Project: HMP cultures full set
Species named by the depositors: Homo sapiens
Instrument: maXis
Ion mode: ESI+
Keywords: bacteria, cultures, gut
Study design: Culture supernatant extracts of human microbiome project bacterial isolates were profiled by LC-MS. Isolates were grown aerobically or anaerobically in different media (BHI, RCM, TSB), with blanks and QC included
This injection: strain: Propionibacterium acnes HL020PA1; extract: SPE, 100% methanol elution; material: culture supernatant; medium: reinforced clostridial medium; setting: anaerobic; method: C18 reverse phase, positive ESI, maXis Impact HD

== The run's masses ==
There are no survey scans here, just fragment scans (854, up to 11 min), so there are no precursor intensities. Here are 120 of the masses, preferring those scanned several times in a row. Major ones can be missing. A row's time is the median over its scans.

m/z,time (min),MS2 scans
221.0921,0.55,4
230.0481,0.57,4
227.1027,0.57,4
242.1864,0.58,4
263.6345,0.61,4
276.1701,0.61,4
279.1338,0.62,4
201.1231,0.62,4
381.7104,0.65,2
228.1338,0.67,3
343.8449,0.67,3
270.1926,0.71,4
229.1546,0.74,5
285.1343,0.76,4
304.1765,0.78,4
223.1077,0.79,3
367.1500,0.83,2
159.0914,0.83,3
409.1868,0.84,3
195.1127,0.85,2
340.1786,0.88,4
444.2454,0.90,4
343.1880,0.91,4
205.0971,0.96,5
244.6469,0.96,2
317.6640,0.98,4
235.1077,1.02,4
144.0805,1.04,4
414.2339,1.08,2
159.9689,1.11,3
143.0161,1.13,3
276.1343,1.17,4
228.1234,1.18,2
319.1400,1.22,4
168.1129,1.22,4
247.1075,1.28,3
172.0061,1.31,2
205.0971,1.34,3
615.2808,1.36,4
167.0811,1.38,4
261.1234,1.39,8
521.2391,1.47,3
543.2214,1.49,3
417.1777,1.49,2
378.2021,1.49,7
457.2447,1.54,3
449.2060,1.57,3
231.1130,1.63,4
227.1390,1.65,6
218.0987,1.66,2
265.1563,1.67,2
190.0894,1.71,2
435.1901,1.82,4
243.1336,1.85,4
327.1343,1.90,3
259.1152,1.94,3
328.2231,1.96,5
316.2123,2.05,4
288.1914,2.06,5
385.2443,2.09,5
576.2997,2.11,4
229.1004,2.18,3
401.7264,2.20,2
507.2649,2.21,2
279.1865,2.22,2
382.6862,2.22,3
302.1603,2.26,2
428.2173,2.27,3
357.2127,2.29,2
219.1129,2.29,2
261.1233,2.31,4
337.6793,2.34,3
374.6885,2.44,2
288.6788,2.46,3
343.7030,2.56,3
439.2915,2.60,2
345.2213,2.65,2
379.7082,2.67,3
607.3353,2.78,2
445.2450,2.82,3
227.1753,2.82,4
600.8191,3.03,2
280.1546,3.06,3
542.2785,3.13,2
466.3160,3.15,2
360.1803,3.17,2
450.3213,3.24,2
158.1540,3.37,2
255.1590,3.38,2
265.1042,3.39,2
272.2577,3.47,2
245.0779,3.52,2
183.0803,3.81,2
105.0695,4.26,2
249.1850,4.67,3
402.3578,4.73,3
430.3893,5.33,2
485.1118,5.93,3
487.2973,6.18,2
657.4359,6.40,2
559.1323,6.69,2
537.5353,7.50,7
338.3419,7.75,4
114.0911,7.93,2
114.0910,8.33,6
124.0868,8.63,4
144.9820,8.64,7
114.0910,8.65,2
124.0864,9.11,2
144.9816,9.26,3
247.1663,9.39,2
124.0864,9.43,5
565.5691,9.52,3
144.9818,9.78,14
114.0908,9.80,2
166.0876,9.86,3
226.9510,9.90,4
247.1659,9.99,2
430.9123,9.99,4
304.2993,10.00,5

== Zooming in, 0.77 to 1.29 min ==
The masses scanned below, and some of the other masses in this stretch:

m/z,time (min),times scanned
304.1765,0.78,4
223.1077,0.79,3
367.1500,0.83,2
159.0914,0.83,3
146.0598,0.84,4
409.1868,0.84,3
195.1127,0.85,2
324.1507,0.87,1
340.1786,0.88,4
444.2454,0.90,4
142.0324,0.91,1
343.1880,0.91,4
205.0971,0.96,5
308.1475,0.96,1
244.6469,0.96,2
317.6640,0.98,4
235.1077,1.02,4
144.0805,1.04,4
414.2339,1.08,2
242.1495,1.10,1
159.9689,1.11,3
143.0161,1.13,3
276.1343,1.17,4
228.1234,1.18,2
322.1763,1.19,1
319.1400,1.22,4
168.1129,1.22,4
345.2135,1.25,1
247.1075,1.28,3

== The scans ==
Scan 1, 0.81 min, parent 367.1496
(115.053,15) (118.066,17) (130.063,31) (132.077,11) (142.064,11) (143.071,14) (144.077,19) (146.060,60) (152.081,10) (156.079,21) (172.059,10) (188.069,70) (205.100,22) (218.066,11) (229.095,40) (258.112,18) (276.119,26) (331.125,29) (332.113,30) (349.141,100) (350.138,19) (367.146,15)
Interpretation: [M+H]+ of C17H22N2O7; probably 1-beta-D-Glucopyranosyl-L-tryptophan, NC(Cc1cn(C2OC(CO)C(O)C(O)C2O)c2ccccc12)C(=O)O or a near isomer.
Assigned peaks:
  m/z 115.053 C9H7+
  m/z 118.066 C8H8N+
  m/z 142.064 C10H8N+
  m/z 146.060 C9H8NO+
  m/z 172.059 C7H10NO4+
  m/z 188.069 C11H10NO2+
  m/z 205.100 C16H13+
  m/z 218.066 C8H12NO6+
  m/z 229.095 C10H15NO5+•
  m/z 258.112 C15H16NO3+
  m/z 332.113 C17H18NO6+
  m/z 349.141 C17H21N2O6+
  m/z 367.146 C17H23N2O7+ precursor
Ranked candidates for C17H22N2O7 [M+H]+:
  1-beta-D-Glucopyranosyl-L-tryptophan, NC(Cc1cn(C2OC(CO)C(O)C(O)C2O)c2ccccc12)C(=O)O 0.19
  Tryptophan 2-C-mannoside, NC(Cc1c(C2OC(CO)C(O)C(O)C2O)[nH]c2ccccc12)C(=O)O 0.11
  other 0.70

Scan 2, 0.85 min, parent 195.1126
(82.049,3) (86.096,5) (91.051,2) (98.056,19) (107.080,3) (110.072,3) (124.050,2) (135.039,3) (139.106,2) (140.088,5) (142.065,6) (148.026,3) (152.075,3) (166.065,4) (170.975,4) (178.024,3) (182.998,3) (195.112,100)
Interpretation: Ion formula C10H15N2O2+; adduct and structure open. This scan alone may not settle the call.

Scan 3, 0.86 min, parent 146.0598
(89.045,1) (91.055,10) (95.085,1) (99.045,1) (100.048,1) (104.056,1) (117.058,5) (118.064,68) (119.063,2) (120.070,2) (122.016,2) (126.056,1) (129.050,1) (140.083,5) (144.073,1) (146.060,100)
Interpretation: Ion formula C9H8NO+; adduct and structure open. This scan alone may not settle the call.
Assigned peaks:
  m/z 91.055 C7H7+
  m/z 118.064 C8H8N+
  m/z 146.060 C9H8NO+ precursor

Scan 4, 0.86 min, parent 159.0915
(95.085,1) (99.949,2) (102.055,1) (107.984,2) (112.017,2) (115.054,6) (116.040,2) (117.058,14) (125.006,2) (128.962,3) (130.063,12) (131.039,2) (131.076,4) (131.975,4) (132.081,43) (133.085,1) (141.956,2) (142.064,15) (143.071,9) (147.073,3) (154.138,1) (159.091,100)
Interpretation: Likely formula C10H10N2 ([M+H]+, ion C10H11N2+). This scan alone may not settle the call.
Assigned peaks:
  m/z 115.054 C9H7+
  m/z 117.058 C8H7N+•
  m/z 132.081 C9H10N+
  m/z 142.064 C10H8N+
  m/z 159.091 C10H11N2+ precursor

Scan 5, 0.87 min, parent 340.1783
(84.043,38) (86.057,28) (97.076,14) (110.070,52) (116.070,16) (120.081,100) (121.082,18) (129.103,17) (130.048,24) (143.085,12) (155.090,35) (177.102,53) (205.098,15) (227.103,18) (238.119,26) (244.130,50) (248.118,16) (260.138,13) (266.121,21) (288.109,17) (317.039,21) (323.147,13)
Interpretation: [M+H]+ of C18H21N5O2; best candidate, uncertain: Alogliptin, Cn1c(=O)cc(N2CCCC(N)C2)n(Cc2ccccc2C#N)c1=O. This scan alone may not settle the call.
Assigned peaks:
  m/z 84.043 C4H6NO+
  m/z 97.076 C5H9N2+
  m/z 110.070 C5H8N3+
  m/z 116.070 C5H10NO2+
  m/z 120.081 C8H10N+
  m/z 129.103 C6H13N2O+
  m/z 143.085 C11H11+
  m/z 177.102 C10H13N2O+
  m/z 205.098 C11H13N2O2+
  m/z 227.103 C13H13N3O+•
  m/z 238.119 C14H14N4+•
  m/z 244.130 C13H16N4O+•
  m/z 248.118 C16H14N3+
  m/z 260.138 C14H18N3O2+
  m/z 323.147 C18H19N4O2+
Ranked candidates for C18H21N5O2 [M+H]+:
  Alogliptin, Cn1c(=O)cc(N2CCCC(N)C2)n(Cc2ccccc2C#N)c1=O 0.54
  other 0.46

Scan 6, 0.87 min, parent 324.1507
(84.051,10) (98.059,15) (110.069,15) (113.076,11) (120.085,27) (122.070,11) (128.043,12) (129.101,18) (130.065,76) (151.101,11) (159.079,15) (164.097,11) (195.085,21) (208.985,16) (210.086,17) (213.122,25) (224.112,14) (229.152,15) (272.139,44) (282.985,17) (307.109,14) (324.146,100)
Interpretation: Low-mass fragments fit 130.065 C9H8N+. Possible markers: 130.065 (indole methylene).

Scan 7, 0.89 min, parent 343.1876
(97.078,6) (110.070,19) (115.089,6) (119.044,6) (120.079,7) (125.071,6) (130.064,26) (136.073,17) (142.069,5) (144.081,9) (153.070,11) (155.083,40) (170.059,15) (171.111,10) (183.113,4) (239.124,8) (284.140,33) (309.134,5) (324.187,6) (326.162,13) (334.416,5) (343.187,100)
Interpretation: Ion formula C17H23N6O2+; adduct and structure open. Likely class: Indoles and derivatives. This scan alone may not settle the call.
Assigned peaks:
  m/z 125.071 C6H9N2O+
  m/z 130.064 C9H8N+
  m/z 136.073 C6H8N4+•
  m/z 144.081 C10H10N+
  m/z 153.070 C12H9+
  m/z 170.059 C11H8NO+
  m/z 183.113 C9H15N2O2+
  m/z 239.124 C9H15N6O2+
  m/z 284.140 C16H18N3O2+
  m/z 326.162 C17H20N5O2+
  m/z 343.187 C17H23N6O2+ precursor

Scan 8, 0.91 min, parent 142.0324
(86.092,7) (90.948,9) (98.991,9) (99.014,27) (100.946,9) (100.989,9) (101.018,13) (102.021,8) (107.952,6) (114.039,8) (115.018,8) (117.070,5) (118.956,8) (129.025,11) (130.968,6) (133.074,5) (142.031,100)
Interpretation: Best ion formula, uncertain: C6H8NOS+. This scan alone may not settle the call.

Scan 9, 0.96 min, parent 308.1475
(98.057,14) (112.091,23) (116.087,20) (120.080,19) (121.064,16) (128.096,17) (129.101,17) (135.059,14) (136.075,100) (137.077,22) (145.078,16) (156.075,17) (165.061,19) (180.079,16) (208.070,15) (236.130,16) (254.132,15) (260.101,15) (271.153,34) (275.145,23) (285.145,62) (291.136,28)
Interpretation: Ion formula C16H22NO5+; adduct and structure open. This scan alone may not settle the call. Some main peaks are unassigned, so the spectrum may be mixed.

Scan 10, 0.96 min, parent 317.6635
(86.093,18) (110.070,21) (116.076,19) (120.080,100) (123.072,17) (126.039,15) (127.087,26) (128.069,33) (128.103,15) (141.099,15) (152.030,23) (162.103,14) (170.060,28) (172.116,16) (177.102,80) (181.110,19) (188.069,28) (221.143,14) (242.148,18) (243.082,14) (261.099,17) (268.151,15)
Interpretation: No confident match or formula.

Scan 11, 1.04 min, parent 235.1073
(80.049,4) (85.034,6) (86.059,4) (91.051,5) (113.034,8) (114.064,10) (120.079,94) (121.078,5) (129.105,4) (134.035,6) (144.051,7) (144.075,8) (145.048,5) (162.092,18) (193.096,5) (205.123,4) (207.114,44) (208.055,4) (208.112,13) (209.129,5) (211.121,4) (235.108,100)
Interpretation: Likely formula C12H14N2O3 ([M+H]+, ion C12H15N2O3+).
Assigned peaks:
  m/z 80.049 C5H6N+
  m/z 86.059 C4H8NO+
  m/z 91.051 C2H7N2O2+
  m/z 113.034 C4H5N2O2+
  m/z 120.079 C8H10N+
  m/z 162.092 C10H12NO+
  m/z 193.096 C10H13N2O2+
  m/z 235.108 C12H15N2O3+ precursor

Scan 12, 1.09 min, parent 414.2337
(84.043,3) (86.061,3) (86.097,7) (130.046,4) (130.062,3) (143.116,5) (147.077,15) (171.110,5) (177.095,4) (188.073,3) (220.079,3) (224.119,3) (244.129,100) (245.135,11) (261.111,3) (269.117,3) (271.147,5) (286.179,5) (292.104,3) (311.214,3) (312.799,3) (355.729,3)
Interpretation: Best ion formula, uncertain: C18H32N5O6+. This scan alone may not settle the call.
Assigned peaks:
  m/z 86.097 C5H12N+
  m/z 147.077 C5H11N2O3+
  m/z 244.129 C10H18N3O4+

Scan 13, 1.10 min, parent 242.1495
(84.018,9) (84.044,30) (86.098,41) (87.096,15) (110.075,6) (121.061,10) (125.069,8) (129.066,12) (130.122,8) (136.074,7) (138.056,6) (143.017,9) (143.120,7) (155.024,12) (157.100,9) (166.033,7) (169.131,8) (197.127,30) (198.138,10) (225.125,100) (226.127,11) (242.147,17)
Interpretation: Likely formula C11H19N3O3 ([M+H]+, ion C11H20N3O3+).

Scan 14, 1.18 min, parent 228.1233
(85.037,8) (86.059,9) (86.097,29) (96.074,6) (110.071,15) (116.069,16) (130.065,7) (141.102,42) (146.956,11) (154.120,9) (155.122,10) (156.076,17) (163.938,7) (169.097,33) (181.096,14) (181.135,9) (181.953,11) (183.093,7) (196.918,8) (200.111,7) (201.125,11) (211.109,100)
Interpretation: Best ion formula, uncertain: C11H18NO4+. This scan alone may not settle the call. Some main peaks are unassigned, so the spectrum may be mixed.

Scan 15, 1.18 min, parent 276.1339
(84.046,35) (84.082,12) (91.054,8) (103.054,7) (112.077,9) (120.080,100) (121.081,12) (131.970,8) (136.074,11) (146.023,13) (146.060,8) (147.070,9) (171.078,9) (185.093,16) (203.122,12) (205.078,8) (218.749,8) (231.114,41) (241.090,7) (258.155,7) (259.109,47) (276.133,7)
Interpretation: Likely formula C14H17N3O3 ([M+H]+, ion C14H18N3O3+).

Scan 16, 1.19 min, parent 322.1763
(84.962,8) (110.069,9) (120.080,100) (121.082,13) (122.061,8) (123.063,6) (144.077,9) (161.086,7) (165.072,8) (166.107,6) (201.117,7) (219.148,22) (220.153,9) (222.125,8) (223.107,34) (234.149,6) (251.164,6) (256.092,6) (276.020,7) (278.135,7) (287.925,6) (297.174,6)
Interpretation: Likely formula C16H23N3O4 ([M+H]+, ion C16H24N3O4+).
Assigned peaks:
  m/z 120.080 C8H10N+
  m/z 166.107 C6H16NO4+
  m/z 219.148 C13H19N2O+
  m/z 223.107 C11H15N2O3+
  m/z 234.149 C14H20NO2+
  m/z 251.164 C15H23O3+
Ranked candidates for C16H23N3O4 [M+H]+:
  Phe-Val-Gly, CC(C)C(NC(=O)C(N)Cc1ccccc1)C(=O)NCC(=O)O 0.10
  other 0.90

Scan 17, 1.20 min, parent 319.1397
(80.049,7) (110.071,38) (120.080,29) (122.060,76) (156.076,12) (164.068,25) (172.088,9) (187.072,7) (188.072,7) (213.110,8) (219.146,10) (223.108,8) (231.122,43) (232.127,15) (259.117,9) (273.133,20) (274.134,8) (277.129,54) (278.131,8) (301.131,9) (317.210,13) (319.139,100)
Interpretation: Likely formula C15H18N4O4 ([M+H]+, ion C15H19N4O4+). Likely class: Carboxylic acids and derivatives.
Assigned peaks:
  m/z 80.049 C5H6N+
  m/z 110.071 C5H8N3+
  m/z 120.080 C8H10N+
  m/z 122.060 C7H8NO+
  m/z 156.076 C6H10N3O2+
  m/z 164.068 C7H8N4O+•
  m/z 172.088 C12H12O+•
  m/z 187.072 C7H11N2O4+
  m/z 223.108 C11H15N2O3+
  m/z 231.122 C12H15N4O+
  m/z 259.117 C13H15N4O2+
  m/z 273.133 C14H17N4O2+
  m/z 277.129 C13H17N4O3+
  m/z 301.131 C15H17N4O3+
  m/z 319.139 C15H19N4O4+ precursor
Ranked candidates for C15H18N4O4 [M+H]+:
  CC(=O)c1cccn1CCC(=O)NC(Cc1cnc[nH]1)C(=O)O (in silico) 0.17
  other 0.83

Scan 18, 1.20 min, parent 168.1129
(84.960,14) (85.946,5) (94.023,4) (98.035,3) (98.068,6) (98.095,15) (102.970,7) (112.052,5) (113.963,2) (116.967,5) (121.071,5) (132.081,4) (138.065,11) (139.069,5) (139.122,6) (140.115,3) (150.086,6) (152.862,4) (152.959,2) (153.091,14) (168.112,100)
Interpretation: Ion formula C8H14N3O+; adduct and structure open. This scan alone may not settle the call.

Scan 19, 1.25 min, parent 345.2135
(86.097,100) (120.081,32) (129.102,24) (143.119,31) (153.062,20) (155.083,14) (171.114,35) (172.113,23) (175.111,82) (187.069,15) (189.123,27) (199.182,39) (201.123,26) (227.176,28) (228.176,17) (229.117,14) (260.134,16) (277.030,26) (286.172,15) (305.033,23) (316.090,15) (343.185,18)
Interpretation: Best ion formula, uncertain: C15H29N4O5+.
Assigned peaks:
  m/z 86.097 C5H12N+
  m/z 120.081 C8H10N+
  m/z 129.102 C6H13N2O+
  m/z 175.111 C12H15O+
  m/z 189.123 C8H17N2O3+
  m/z 201.123 C9H17N2O3+
  m/z 227.176 C12H23N2O2+
  m/z 229.117 C10H17N2O4+

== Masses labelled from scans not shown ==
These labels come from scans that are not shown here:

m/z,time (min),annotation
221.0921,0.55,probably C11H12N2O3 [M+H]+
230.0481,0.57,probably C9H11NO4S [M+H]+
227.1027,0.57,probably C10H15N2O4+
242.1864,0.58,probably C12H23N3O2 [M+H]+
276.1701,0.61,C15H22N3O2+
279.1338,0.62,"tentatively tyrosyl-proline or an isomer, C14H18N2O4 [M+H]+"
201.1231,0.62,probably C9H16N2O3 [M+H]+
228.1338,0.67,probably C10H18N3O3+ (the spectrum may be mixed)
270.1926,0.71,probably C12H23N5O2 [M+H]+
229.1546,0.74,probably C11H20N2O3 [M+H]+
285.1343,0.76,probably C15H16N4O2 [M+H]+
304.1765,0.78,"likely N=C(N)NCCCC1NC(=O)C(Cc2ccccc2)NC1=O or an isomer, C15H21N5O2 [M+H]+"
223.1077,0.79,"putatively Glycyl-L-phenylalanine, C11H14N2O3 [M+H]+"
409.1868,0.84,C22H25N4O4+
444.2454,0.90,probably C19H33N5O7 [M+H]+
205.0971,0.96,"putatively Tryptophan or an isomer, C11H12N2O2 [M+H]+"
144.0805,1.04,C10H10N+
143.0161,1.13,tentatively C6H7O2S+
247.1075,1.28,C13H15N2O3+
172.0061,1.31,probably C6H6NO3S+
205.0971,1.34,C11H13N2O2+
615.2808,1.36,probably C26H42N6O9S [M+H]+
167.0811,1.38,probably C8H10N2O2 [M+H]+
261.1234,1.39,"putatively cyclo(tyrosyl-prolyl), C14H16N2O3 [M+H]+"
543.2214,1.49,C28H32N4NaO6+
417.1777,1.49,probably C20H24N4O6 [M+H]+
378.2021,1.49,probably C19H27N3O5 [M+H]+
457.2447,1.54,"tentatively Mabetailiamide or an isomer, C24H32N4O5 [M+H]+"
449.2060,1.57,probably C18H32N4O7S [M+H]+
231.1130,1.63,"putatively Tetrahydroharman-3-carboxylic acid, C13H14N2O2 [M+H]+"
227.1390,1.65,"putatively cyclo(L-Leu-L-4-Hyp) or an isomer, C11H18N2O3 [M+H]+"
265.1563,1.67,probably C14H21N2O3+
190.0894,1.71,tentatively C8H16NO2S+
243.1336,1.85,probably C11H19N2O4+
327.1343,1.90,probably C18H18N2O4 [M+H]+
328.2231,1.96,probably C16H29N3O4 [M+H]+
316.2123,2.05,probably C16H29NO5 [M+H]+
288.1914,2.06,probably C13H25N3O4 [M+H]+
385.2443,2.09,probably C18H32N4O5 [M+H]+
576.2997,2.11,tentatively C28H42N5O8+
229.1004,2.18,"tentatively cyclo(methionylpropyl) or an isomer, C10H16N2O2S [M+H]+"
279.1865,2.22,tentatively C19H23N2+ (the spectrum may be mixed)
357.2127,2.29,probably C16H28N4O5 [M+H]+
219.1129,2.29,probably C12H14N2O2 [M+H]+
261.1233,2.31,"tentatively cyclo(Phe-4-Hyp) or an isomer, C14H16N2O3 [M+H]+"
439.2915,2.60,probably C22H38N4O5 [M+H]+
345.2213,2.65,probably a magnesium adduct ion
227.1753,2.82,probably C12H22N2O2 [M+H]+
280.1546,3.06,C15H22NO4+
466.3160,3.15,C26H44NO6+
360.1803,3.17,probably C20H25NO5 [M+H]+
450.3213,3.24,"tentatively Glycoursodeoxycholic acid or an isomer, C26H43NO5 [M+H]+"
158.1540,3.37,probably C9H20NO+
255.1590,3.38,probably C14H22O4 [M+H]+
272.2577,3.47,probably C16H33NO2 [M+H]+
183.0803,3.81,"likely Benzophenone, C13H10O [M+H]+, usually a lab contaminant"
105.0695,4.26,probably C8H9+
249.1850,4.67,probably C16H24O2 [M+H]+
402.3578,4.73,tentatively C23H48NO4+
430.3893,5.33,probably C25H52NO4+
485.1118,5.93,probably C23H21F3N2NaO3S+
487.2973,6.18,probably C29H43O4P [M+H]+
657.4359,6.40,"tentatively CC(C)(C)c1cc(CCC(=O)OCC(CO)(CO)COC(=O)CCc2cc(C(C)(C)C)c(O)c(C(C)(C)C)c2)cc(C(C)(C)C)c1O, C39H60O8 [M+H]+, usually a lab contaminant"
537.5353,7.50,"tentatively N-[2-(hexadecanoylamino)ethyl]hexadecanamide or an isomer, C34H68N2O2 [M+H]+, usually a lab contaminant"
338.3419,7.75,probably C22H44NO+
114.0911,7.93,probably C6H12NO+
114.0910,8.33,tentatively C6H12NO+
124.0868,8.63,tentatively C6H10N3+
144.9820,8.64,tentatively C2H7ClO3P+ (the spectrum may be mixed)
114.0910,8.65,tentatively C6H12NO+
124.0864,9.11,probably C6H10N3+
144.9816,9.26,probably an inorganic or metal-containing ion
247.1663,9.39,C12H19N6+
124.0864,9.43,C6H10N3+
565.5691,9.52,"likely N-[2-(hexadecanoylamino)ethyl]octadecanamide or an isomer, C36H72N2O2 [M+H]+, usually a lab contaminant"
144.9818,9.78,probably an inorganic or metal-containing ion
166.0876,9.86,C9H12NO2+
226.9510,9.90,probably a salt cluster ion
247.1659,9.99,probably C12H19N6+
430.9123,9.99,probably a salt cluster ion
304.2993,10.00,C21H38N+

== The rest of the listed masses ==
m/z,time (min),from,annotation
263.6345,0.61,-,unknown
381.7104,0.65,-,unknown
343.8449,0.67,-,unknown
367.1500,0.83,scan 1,"likely 1-beta-D-Glucopyranosyl-L-tryptophan or an isomer, C17H22N2O7 [M+H]+"
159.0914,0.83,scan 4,probably C10H10N2 [M+H]+
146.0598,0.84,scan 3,probably C9H8NO+
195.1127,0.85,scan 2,probably C10H15N2O2+
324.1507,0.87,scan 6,unknown
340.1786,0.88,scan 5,"tentatively Alogliptin, C18H21N5O2 [M+H]+"
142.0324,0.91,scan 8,tentatively C6H8NOS+
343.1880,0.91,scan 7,probably C17H23N6O2+
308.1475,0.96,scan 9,probably C16H22NO5+ (the spectrum may be mixed)
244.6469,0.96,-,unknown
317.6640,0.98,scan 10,unknown
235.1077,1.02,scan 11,probably C12H14N2O3 [M+H]+
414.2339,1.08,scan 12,tentatively C18H32N5O6+
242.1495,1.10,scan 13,probably C11H19N3O3 [M+H]+
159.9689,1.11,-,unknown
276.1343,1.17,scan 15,probably C14H17N3O3 [M+H]+
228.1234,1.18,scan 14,tentatively C11H18NO4+ (the spectrum may be mixed)
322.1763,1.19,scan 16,probably C16H23N3O4 [M+H]+
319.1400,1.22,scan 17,probably C15H18N4O4 [M+H]+
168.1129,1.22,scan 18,probably C8H14N3O+
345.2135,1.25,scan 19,tentatively C15H29N4O5+
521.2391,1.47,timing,probably [2M+H]+ of the molecule that gives 261.1234 (putatively cyclo(tyrosyl-prolyl))
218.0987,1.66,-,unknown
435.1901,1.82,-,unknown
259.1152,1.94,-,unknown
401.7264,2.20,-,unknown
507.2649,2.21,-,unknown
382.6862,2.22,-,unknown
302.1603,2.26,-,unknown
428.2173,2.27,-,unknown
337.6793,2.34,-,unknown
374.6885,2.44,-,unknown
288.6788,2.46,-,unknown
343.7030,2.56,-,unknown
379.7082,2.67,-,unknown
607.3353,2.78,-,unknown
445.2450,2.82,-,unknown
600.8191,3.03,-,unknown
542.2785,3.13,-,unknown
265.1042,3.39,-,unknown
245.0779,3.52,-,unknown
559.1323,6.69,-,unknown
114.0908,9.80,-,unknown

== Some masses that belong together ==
- At 1.39 min, 2 masses probably come from one molecule, putatively cyclo(tyrosyl-prolyl) (C14H16N2O3): 261.1234 [M+H]+ and 521.2391 [2M+H]+.